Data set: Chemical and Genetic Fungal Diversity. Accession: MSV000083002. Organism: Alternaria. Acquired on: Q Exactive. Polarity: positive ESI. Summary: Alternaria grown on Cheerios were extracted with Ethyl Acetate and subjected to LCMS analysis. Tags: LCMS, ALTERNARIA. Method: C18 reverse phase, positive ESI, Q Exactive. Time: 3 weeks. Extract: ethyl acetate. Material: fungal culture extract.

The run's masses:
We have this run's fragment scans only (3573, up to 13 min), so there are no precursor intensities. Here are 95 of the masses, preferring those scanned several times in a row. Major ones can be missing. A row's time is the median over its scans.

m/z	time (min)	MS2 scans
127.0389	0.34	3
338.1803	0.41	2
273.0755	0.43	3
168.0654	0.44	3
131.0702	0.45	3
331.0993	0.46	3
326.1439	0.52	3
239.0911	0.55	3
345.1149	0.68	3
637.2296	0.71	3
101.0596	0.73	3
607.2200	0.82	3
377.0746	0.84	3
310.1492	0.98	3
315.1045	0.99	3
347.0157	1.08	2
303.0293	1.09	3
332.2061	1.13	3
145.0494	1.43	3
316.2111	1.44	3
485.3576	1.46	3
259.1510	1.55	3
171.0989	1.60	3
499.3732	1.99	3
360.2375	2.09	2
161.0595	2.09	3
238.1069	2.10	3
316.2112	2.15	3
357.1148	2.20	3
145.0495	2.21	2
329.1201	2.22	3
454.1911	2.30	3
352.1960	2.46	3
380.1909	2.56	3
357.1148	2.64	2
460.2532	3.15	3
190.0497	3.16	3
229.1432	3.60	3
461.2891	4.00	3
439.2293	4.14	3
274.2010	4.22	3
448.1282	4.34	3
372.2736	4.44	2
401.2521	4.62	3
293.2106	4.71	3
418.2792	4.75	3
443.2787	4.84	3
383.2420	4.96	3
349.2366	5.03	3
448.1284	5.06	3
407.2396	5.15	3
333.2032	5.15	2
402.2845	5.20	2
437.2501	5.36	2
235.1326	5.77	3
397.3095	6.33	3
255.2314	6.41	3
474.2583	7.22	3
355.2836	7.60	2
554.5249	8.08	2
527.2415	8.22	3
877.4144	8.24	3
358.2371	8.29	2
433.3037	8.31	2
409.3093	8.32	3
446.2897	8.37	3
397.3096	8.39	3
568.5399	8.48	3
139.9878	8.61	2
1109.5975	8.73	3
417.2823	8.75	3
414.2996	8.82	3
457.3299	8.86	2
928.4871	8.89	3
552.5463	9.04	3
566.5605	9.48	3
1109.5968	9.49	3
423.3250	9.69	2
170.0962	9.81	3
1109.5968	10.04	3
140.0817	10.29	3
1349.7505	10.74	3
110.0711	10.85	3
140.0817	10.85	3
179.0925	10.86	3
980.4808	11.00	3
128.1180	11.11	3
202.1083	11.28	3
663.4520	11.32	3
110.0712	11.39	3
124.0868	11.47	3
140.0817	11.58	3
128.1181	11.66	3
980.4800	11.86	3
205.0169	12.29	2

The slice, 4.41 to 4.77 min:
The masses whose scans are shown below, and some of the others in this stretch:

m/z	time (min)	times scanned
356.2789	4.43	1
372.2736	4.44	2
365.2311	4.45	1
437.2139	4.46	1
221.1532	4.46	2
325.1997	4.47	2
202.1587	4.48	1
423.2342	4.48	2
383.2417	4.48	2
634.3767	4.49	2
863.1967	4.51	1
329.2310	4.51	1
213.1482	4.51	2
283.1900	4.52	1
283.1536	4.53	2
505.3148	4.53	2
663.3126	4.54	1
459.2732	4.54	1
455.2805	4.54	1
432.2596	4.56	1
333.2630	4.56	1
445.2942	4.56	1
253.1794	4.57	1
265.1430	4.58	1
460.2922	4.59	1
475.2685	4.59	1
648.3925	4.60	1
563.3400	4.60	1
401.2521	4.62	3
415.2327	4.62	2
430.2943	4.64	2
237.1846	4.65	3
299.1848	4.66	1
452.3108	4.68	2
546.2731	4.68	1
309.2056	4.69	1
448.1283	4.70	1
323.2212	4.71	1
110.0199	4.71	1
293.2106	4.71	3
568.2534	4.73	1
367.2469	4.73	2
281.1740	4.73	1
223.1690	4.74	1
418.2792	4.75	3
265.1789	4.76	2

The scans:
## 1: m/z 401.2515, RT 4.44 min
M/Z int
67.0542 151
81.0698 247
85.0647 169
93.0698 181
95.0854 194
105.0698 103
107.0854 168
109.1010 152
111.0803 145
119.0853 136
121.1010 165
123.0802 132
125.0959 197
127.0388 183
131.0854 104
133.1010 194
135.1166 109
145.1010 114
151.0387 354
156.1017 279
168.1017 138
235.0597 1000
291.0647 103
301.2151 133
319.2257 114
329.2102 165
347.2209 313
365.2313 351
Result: C21H37O7+; most likely C21H36O7 as [M+H]+. No structure assigned. Confidence 0.76.
Annotated peaks:
365.2313 C21H33O5+ (loss of 2 H2O)
347.2209 C21H31O4+ (loss of 3 H2O)
329.2102 C21H29O3+
319.2257 C20H31O3+
301.2151 C20H29O2+
151.0387 C8H7O3+
145.1010 C11H13+
135.1166 C10H15+
133.1010 C10H13+
131.0854 C10H11+
127.0388 C6H7O3+
125.0959 C8H13O+
123.0802 C8H11O+
119.0853 C9H11+
111.0803 C7H11O+
109.1010 C8H13+
107.0854 C8H11+
105.0698 C8H9+
95.0854 C7H11+
93.0698 C7H9+
85.0647 C5H9O+
81.0698 C6H9+
67.0542 C5H7+

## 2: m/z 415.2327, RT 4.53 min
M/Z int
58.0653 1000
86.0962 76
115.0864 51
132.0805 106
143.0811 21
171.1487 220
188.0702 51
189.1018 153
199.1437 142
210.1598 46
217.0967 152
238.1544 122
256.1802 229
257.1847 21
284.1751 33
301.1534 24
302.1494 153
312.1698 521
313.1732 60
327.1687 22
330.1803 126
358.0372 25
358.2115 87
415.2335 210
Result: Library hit: Tentoxin; C22H30N4O4; [M+H]+; c1(C=C2C(=O)NCC(=O)N(C)C(C)C(=O)NC(CC(C)C)C(=O)N2C)ccccc1. A positional isomer or stereoisomer could give the same spectrum.
Annotated peaks:
415.2335 precursor
358.2115 C20H28N3O3+ (loss of C2H3NO)
330.1803 C18H24N3O3+ (loss of C4H7NO)
312.1698 C18H22N3O2+
302.1494 C16H20N3O3+
301.1534 C17H21N2O3+
284.1751 C17H22N3O+
256.1802 C16H22N3+
238.1544 C12H20N3O2+
217.0967 C12H13N2O2+
210.1598 C11H20N3O+
199.1437 C10H19N2O2+
189.1018 C11H13N2O+
188.0702 C11H10NO2+
171.1487 C9H19N2O+
143.0811 C6H11N2O2+
132.0805 C9H10N+
115.0864 C5H11N2O+
86.0962 C5H12N+
58.0653 C3H8N+

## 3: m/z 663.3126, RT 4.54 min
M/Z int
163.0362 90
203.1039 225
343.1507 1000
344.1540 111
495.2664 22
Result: Composition C36H48NaO10+; not identified further. Confidence 0.92.
Annotated peaks:
343.1507 C18H24NaO5+
203.1039 C11H16NaO2+
163.0362 C7H8NaO3+

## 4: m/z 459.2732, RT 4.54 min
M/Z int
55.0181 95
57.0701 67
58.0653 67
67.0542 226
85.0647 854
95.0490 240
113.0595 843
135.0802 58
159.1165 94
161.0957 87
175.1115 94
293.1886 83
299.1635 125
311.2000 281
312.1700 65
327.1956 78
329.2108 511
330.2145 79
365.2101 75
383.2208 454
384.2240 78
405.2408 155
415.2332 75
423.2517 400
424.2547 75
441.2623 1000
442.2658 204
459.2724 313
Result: Composition C27H39O6+; not identified further. Confidence 1.00.
Annotated peaks:
459.2724 precursor
441.2623 C27H37O5+ (loss of H2O)
423.2517 C27H35O4+ (loss of 2 H2O)
405.2408 C27H33O3+ (loss of 3 H2O)
383.2208 C24H31O4+ (loss of C3H8O2)
365.2101 C24H29O3+
329.2108 C21H29O3+
327.1956 C21H27O3+
311.2000 C21H27O2+
299.1635 C19H23O3+
293.1886 C21H25O+
175.1115 C12H15O+
161.0957 C11H13O+
159.1165 C12H15+
135.0802 C9H11O+
113.0595 C6H9O2+
95.0490 C6H7O+
85.0647 C5H9O+
67.0542 C5H7+
57.0701 C4H9+
55.0181 C3H3O+

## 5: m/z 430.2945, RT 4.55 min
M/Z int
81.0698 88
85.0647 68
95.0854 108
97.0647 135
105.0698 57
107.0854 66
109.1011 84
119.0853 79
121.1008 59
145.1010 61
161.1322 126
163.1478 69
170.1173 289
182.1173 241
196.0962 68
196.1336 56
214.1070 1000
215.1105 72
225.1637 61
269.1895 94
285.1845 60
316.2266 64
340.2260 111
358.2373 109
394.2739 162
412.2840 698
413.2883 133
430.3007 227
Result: C26H39NO4, [M+H]+, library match (level 2). SMILES CCC(C)c1c(O)c(C(=O)C2C3C(C)CC(C)CC3C=CC2C2(C)OC2C)c(O)n1C.
Annotated peaks:
412.2840 C26H38NO3+ (loss of H2O)
394.2739 C26H36NO2+ (loss of 2 H2O)
358.2373 C22H32NO3+ (piece *C1C=CC2CC(C)CC(C)C2C1C(=O)c1c(O)c(C(C)CC)n(C)c1O)
340.2260 C22H30NO2+ (loss of C4H10O2)
316.2266 C20H30NO2+
285.1845 C19H25O2+
225.1637 C17H21+
214.1070 C10H16NO4+
196.1336 C11H18NO2+
196.0962 C10H14NO3+ (piece *C(=O)c1c(O)c(C(C)CC)n(C)c1O)
182.1173 C10H16NO2+
170.1173 C9H16NO2+ (piece *c1c(O)c(C(C)CC)n(C)c1O)
163.1478 C12H19+
161.1322 C12H17+
145.1010 C11H13+
119.0853 C9H11+
109.1011 C8H13+
107.0854 C8H11+
105.0698 C8H9+
97.0647 C6H9O+
95.0854 C7H11+
81.0698 C6H9+

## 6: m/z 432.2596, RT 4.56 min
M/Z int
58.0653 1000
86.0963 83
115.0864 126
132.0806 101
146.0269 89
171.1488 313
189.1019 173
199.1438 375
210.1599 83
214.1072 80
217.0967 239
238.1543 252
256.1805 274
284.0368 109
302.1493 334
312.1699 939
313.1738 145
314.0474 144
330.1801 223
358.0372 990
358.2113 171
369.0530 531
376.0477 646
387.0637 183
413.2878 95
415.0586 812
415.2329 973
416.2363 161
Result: Appears at about the same time as scan 2, and the two masses fit one molecule, C22H30N4O4, as [M+H]+ there and [M+NH4]+ here. [M+NH4]+ of C22H30N4O4; a weak lead is Tentoxin, CC(C)CC1NC(=O)C(C)N(C)C(=O)CNC(=O)C(=Cc2ccccc2)N(C)C1=O or something close to it. Confidence 0.66. Class: Carboxylic acids and derivatives.
Annotated peaks:
415.2329 C22H31N4O4+ (loss of NH3)
358.2113 C20H28N3O3+ (loss of C2H6N2O)
330.1801 C18H24N3O3+
312.1699 C18H22N3O2+
302.1493 C16H20N3O3+
256.1805 C16H22N3+
238.1543 C12H20N3O2+
217.0967 C12H13N2O2+
214.1072 C10H16NO4+
210.1599 C11H20N3O+
199.1438 C10H19N2O2+
189.1019 C11H13N2O+
171.1488 C9H19N2O+
132.0806 C9H10N+
115.0864 C5H11N2O+
86.0963 C5H12N+
58.0653 C3H8N+

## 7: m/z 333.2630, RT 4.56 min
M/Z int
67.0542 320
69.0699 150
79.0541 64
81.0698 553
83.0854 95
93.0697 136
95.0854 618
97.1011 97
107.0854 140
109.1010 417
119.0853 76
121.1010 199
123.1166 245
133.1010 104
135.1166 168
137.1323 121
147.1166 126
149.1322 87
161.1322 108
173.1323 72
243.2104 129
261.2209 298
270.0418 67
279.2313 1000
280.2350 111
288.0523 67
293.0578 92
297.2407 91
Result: C18H37O5+; most likely C18H36O5 as [M+H]+. No structure assigned. Confidence 0.97. Class: Fatty Acyls.
Annotated peaks:
279.2313 C18H31O2+ (loss of 3 H2O)
261.2209 C18H29O+
243.2104 C18H27+
173.1323 C13H17+
161.1322 C12H17+
149.1322 C11H17+
147.1166 C11H15+
137.1323 C10H17+
135.1166 C10H15+
133.1010 C10H13+
123.1166 C9H15+
119.0853 C9H11+
109.1010 C8H13+
107.0854 C8H11+
97.1011 C7H13+
95.0854 C7H11+
93.0697 C7H9+
83.0854 C6H11+
81.0698 C6H9+
79.0541 C6H7+
69.0699 C5H9+
67.0542 C5H7+
Chance of each structure for C18H36O5 [M+H]+:
5% CCCCCC(O)C(O)CC(O)CCCCCCCCC(=O)O (in silico)
4% 9,10,13-trihydroxystearic acid, CCCCCC(O)CCC(O)C(O)CCCCCCCC(=O)O
3% 9,12,13-trihydroxyoctadecanoic acid, CCCCCC(O)C(O)CCC(O)CCCCCCCC(=O)O (in silico)
88% something else

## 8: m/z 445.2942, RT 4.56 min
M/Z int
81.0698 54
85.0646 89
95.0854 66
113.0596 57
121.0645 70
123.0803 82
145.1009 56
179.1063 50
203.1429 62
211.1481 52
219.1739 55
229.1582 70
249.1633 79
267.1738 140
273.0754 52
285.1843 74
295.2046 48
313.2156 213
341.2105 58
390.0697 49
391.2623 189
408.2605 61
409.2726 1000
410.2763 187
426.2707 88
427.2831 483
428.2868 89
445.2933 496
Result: Composition C27H41O5+; not identified further. Confidence 1.00.
Annotated peaks:
445.2933 precursor
427.2831 C27H39O4+ (loss of H2O)
409.2726 C27H37O3+ (loss of 2 H2O)
391.2623 C27H35O2+ (loss of 3 H2O)
341.2105 C22H29O3+
313.2156 C21H29O2+
295.2046 C21H27O+
285.1843 C19H25O2+
267.1738 C19H23O+
229.1582 C16H21O+
219.1739 C15H23O+
211.1481 C16H19+
203.1429 C14H19O+
179.1063 C11H15O2+
145.1009 C11H13+
123.0803 C8H11O+
121.0645 C8H9O+
113.0596 C6H9O2+
95.0854 C7H11+
85.0646 C5H9O+
81.0698 C6H9+

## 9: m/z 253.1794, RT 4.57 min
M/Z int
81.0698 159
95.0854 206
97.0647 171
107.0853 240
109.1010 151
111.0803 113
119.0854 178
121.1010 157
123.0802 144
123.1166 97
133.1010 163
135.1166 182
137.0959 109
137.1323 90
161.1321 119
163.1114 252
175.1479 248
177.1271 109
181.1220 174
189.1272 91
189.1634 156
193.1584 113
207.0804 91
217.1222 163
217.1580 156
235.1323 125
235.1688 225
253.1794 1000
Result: Composition C15H25O3+; not identified further. Confidence 1.00.
Annotated peaks:
253.1794 precursor
235.1688 C15H23O2+ (loss of H2O)
217.1580 C15H21O+ (loss of 2 H2O)
193.1584 C13H21O+ (loss of C2H4O2)
189.1634 C14H21+ (loss of CH2O2 + H2O)
189.1272 C13H17O+
181.1220 C11H17O2+ (loss of C4H8O)
177.1271 C12H17O+ (loss of C3H8O2)
175.1479 C13H19+ (loss of C2H6O3)
163.1114 C11H15O+ (loss of C4H10O2)
161.1321 C12H17+ (loss of C3H8O3)
137.1323 C10H17+
137.0959 C9H13O+
135.1166 C10H15+
133.1010 C10H13+
123.1166 C9H15+
123.0802 C8H11O+
119.0854 C9H11+
111.0803 C7H11O+
109.1010 C8H13+
107.0853 C8H11+
97.0647 C6H9O+
95.0854 C7H11+
81.0698 C6H9+

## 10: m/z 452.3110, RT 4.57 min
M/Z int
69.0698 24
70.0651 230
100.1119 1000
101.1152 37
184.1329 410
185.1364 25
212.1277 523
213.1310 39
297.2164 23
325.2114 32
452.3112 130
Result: C24H42N3O5+; most likely C24H41N3O5 as [M+H]+. No structure assigned. Confidence 0.81. Class: Peptidomimetics.
Annotated peaks:
452.3112 precursor
212.1277 C11H18NO3+
184.1329 C10H18NO2+
100.1119 C6H14N+
70.0651 C4H8N+

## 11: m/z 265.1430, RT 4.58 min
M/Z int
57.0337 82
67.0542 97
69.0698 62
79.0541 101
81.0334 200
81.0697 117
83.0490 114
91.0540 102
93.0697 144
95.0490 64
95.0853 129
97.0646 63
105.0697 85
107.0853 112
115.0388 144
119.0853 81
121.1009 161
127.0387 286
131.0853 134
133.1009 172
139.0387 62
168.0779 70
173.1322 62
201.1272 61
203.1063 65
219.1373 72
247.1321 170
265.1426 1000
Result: Composition C15H21O4+; not identified further. Confidence 1.00.
Annotated peaks:
265.1426 precursor
247.1321 C15H19O3+ (loss of H2O)
219.1373 C14H19O2+ (loss of CH2O2)
203.1063 C13H15O2+ (loss of C2H6O2)
201.1272 C14H17O+ (loss of CH2O2 + H2O)
173.1322 C13H17+ (loss of C2H4O4)
168.0779 C9H12O3+•
139.0387 C7H7O3+
133.1009 C10H13+
131.0853 C10H11+
127.0387 C6H7O3+
119.0853 C9H11+
115.0388 C5H7O3+
107.0853 C8H11+
105.0697 C8H9+
97.0646 C6H9O+
95.0853 C7H11+
95.0490 C6H7O+
93.0697 C7H9+
91.0540 C7H7+
83.0490 C5H7O+
81.0697 C6H9+
81.0334 C5H5O+
79.0541 C6H7+
69.0698 C5H9+
67.0542 C5H7+
57.0337 C3H5O+

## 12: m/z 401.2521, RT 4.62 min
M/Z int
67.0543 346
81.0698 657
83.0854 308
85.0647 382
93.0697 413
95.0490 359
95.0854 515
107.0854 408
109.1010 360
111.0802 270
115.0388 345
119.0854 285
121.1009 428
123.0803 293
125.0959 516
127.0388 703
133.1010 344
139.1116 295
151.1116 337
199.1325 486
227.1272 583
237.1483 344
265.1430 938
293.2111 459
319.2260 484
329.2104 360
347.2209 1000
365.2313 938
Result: C21H37O7+; most likely C21H36O7 as [M+H]+. No structure assigned. Confidence 0.74.
Annotated peaks:
365.2313 C21H33O5+ (loss of 2 H2O)
347.2209 C21H31O4+ (loss of 3 H2O)
329.2104 C21H29O3+
319.2260 C20H31O3+
293.2111 C18H29O3+
237.1483 C14H21O3+
227.1272 C12H19O4+
199.1325 C11H19O3+
151.1116 C10H15O+
139.1116 C9H15O+
133.1010 C10H13+
127.0388 C6H7O3+
125.0959 C8H13O+
123.0803 C8H11O+
119.0854 C9H11+
115.0388 C5H7O3+
111.0802 C7H11O+
109.1010 C8H13+
107.0854 C8H11+
95.0854 C7H11+
95.0490 C6H7O+
93.0697 C7H9+
85.0647 C5H9O+
83.0854 C6H11+
81.0698 C6H9+
67.0543 C5H7+

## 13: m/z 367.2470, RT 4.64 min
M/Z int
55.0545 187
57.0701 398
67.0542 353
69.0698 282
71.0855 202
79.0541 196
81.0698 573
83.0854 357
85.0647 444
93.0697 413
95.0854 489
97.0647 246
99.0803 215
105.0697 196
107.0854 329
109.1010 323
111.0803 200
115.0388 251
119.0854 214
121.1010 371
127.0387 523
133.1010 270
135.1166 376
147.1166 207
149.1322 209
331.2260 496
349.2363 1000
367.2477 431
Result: C21H35O5+; most likely C21H34O5 as [M+H]+. No structure assigned. Confidence 0.70.
Annotated peaks:
367.2477 precursor
349.2363 C21H33O4+ (loss of H2O)
331.2260 C21H31O3+ (loss of 2 H2O)
149.1322 C11H17+
147.1166 C11H15+
135.1166 C10H15+
133.1010 C10H13+
127.0387 C6H7O3+
119.0854 C9H11+
115.0388 C5H7O3+
111.0803 C7H11O+
109.1010 C8H13+
107.0854 C8H11+
105.0697 C8H9+
99.0803 C6H11O+
97.0647 C6H9O+
95.0854 C7H11+
93.0697 C7H9+
85.0647 C5H9O+
83.0854 C6H11+
81.0698 C6H9+
79.0541 C6H7+
71.0855 C5H11+
69.0698 C5H9+
67.0542 C5H7+
57.0701 C4H9+
55.0545 C4H7+
Chance of each structure for C21H34O5 [M+H]+:
17% Isomuronic acid, CC(=O)CCCCCCCCCCCCCC1OC(=O)C(C)=C1C(=O)O
83% something else

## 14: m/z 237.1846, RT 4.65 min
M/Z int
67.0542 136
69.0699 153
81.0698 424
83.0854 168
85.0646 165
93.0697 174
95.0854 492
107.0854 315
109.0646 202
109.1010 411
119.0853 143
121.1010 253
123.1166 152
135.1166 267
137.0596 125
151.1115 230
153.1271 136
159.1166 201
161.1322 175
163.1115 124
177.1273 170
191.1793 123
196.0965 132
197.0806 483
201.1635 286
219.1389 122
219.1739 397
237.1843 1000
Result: Composition C15H25O2+; not identified further. Confidence 1.00.
Annotated peaks:
237.1843 precursor
219.1739 C15H23O+ (loss of H2O)
201.1635 C15H21+ (loss of 2 H2O)
191.1793 C14H23+ (loss of CH2O2)
177.1273 C12H17O+ (loss of C3H8O)
163.1115 C11H15O+ (loss of C4H10O)
161.1322 C12H17+ (loss of C3H8O2)
159.1166 C12H15+
153.1271 C10H17O+ (loss of C5H8O)
151.1115 C10H15O+ (loss of C5H10O)
137.0596 C8H9O2+
135.1166 C10H15+
123.1166 C9H15+
119.0853 C9H11+
109.1010 C8H13+
109.0646 C7H9O+
107.0854 C8H11+
95.0854 C7H11+
93.0697 C7H9+
85.0646 C5H9O+
83.0854 C6H11+
81.0698 C6H9+
69.0699 C5H9+
67.0542 C5H7+

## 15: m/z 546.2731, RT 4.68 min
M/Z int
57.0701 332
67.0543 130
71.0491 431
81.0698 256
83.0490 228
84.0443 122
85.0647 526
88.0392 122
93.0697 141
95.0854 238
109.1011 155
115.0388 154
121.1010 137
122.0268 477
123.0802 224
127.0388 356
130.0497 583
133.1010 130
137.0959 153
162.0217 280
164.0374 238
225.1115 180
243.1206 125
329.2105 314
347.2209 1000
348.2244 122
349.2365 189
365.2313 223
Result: Low-mass fragments fit 137.0959 C9H13O+, 133.1010 C10H13+, 130.0497 C5H8NO3+, 127.0388 C6H7O3+, 123.0802 C8H11O+, 115.0388 C5H7O3+, 109.1011 C8H13+, 95.0854 C7H11+, 93.0697 C7H9+, 88.0392 C3H6NO2+, 85.0647 C5H9O+, 84.0443 C4H6NO+, 83.0490 C5H7O+, 81.0698 C6H9+, 71.0491 C4H7O+, 67.0543 C5H7+, 57.0701 C4H9+. Tentative formulas, best first: C26H44NO9S+, score 0.39.

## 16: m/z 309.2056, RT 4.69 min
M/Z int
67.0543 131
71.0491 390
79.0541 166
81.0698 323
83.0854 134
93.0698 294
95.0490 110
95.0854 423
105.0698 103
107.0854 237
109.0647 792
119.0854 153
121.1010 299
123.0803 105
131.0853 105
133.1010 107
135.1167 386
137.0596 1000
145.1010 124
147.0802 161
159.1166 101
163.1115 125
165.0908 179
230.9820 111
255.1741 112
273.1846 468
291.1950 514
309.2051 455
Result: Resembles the [M+H-2H2O]+ spectrum of FA 18:2;O3 (m/z 293.2111); the precursor differs by +O. Ion formula C18H29O4+. Treat the relationship as a lead only.
Annotated peaks:
309.2051 precursor
291.1950 C18H27O3+ (loss of H2O)
273.1846 C18H25O2+ (loss of 2 H2O)
255.1741 C18H23O+ (loss of 3 H2O)
165.0908 C10H13O2+
163.1115 C11H15O+
159.1166 C12H15+
147.0802 C10H11O+
145.1010 C11H13+
137.0596 C8H9O2+
135.1167 C10H15+
133.1010 C10H13+
131.0853 C10H11+
123.0803 C8H11O+
119.0854 C9H11+
109.0647 C7H9O+
107.0854 C8H11+
105.0698 C8H9+
95.0854 C7H11+
95.0490 C6H7O+
93.0698 C7H9+
83.0854 C6H11+
81.0698 C6H9+
79.0541 C6H7+
71.0491 C4H7O+
67.0543 C5H7+

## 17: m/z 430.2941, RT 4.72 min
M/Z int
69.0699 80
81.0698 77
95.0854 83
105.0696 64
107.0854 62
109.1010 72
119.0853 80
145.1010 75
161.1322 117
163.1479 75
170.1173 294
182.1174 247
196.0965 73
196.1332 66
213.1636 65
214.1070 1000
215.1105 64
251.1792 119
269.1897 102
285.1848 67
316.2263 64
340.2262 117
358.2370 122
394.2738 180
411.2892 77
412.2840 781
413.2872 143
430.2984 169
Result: Level 2: C26H39NO4 | [M+H]+ | CCC(C)c1c(O)c(C(=O)C2C3C(C)CC(C)CC3C=CC2C2(C)OC2C)c(O)n1C.
Annotated peaks:
430.2984 precursor
412.2840 C26H38NO3+ (loss of H2O)
394.2738 C26H36NO2+ (loss of 2 H2O)
358.2370 C22H32NO3+ (piece *C1C=CC2CC(C)CC(C)C2C1C(=O)c1c(O)c(C(C)CC)n(C)c1O)
340.2262 C22H30NO2+ (loss of C4H10O2)
316.2263 C20H30NO2+
285.1848 C19H25O2+
214.1070 C10H16NO4+
213.1636 C16H21+
196.1332 C11H18NO2+
196.0965 C10H14NO3+ (piece *C(=O)c1c(O)c(C(C)CC)n(C)c1O)
182.1174 C10H16NO2+
170.1173 C9H16NO2+ (piece *c1c(O)c(C(C)CC)n(C)c1O)
163.1479 C12H19+
161.1322 C12H17+
145.1010 C11H13+
119.0853 C9H11+
109.1010 C8H13+
107.0854 C8H11+
105.0696 C8H9+
95.0854 C7H11+
81.0698 C6H9+
69.0699 C5H9+

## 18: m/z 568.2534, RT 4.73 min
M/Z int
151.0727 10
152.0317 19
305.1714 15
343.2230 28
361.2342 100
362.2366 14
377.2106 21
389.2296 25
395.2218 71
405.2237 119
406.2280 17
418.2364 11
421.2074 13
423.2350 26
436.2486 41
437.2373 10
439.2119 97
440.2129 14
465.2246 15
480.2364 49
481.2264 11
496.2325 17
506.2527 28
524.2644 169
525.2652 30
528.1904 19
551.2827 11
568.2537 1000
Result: Neutral losses: CO2 to 524.2644, C5H7NO3 to 439.2119. Tentative formulas, best first: C26H43NNaO9S+, score 0.20.

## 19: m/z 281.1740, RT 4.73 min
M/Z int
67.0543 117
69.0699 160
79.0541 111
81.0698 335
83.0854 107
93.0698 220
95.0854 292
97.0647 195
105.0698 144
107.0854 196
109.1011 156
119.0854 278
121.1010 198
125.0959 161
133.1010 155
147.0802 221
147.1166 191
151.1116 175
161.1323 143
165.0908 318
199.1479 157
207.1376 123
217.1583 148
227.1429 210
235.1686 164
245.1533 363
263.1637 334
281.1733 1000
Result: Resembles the [M+H-H2O]+ spectrum of FA 18:2;O3 (m/z 311.2217); the precursor differs by -C2H6. Ion formula C16H25O4+. The scaffold is a hypothesis.
Annotated peaks:
281.1733 precursor
263.1637 C16H23O3+ (loss of H2O)
245.1533 C16H21O2+ (loss of 2 H2O)
235.1686 C15H23O2+ (loss of CH2O2)
227.1429 C16H19O+ (loss of 3 H2O)
199.1479 C15H19+
165.0908 C10H13O2+
161.1323 C12H17+
151.1116 C10H15O+
147.1166 C11H15+
147.0802 C10H11O+
133.1010 C10H13+
125.0959 C8H13O+
119.0854 C9H11+
109.1011 C8H13+
107.0854 C8H11+
105.0698 C8H9+
97.0647 C6H9O+
95.0854 C7H11+
93.0698 C7H9+
83.0854 C6H11+
81.0698 C6H9+
79.0541 C6H7+
69.0699 C5H9+
67.0543 C5H7+

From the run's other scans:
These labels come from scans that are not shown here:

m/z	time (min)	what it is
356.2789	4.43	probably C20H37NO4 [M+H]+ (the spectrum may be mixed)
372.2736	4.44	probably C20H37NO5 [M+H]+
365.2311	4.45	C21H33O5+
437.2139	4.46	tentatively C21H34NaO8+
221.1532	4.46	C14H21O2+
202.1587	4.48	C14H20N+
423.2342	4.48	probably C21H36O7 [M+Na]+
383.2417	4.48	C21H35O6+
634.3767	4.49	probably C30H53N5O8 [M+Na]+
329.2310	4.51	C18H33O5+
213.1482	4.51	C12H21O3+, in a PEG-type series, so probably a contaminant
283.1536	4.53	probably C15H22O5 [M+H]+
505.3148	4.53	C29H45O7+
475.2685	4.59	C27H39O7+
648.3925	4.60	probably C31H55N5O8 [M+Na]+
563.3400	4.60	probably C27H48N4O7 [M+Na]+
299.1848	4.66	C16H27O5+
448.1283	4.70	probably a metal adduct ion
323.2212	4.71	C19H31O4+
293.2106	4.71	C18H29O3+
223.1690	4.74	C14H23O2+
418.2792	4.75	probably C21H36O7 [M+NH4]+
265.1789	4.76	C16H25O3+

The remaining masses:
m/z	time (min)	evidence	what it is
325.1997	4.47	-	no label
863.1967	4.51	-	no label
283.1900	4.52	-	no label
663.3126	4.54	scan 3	C36H48NaO10+
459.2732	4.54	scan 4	C27H39O6+
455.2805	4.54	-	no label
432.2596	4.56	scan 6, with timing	probably [M+NH4]+ of the molecule that gives 415.2327 (putatively Tentoxin or an isomer)
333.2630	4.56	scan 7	probably C18H36O5 [M+H]+
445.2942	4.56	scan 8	C27H41O5+
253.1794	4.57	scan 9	C15H25O3+
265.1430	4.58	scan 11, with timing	probably [M+H-H2O]+ of the molecule that gives 283.1536 (C15H22O5)
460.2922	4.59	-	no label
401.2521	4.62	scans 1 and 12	probably C21H36O7 [M+H]+
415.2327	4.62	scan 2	putatively Tentoxin or an isomer, C22H30N4O4 [M+H]+
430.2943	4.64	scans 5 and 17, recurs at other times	putatively CCC(C)c1c(O)c(C(=O)C2C3C(C)CC(C)CC3C=CC2C2(C)OC2C)c(O)n1C, C26H39NO4 [M+H]+ (perhaps background, or a peak's tail)
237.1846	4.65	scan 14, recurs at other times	C15H25O2+ (perhaps background, or a peak's tail)
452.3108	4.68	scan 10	probably C24H41N3O5 [M+H]+
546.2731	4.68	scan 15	no label
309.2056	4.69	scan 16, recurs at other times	C18H29O4+ (perhaps background, or a peak's tail)
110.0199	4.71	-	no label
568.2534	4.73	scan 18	no label
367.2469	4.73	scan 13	probably C21H34O5 [M+H]+
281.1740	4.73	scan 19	C16H25O4+

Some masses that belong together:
- At 4.53 min, 2 masses probably come from one molecule, C15H22O5: 283.1536 [M+H]+ and 265.1430 [M+H-H2O]+.
- At 4.62 min, 2 masses probably come from one molecule, putatively Tentoxin or an isomer (C22H30N4O4): 415.2327 [M+H]+ and 432.2596 [M+NH4]+.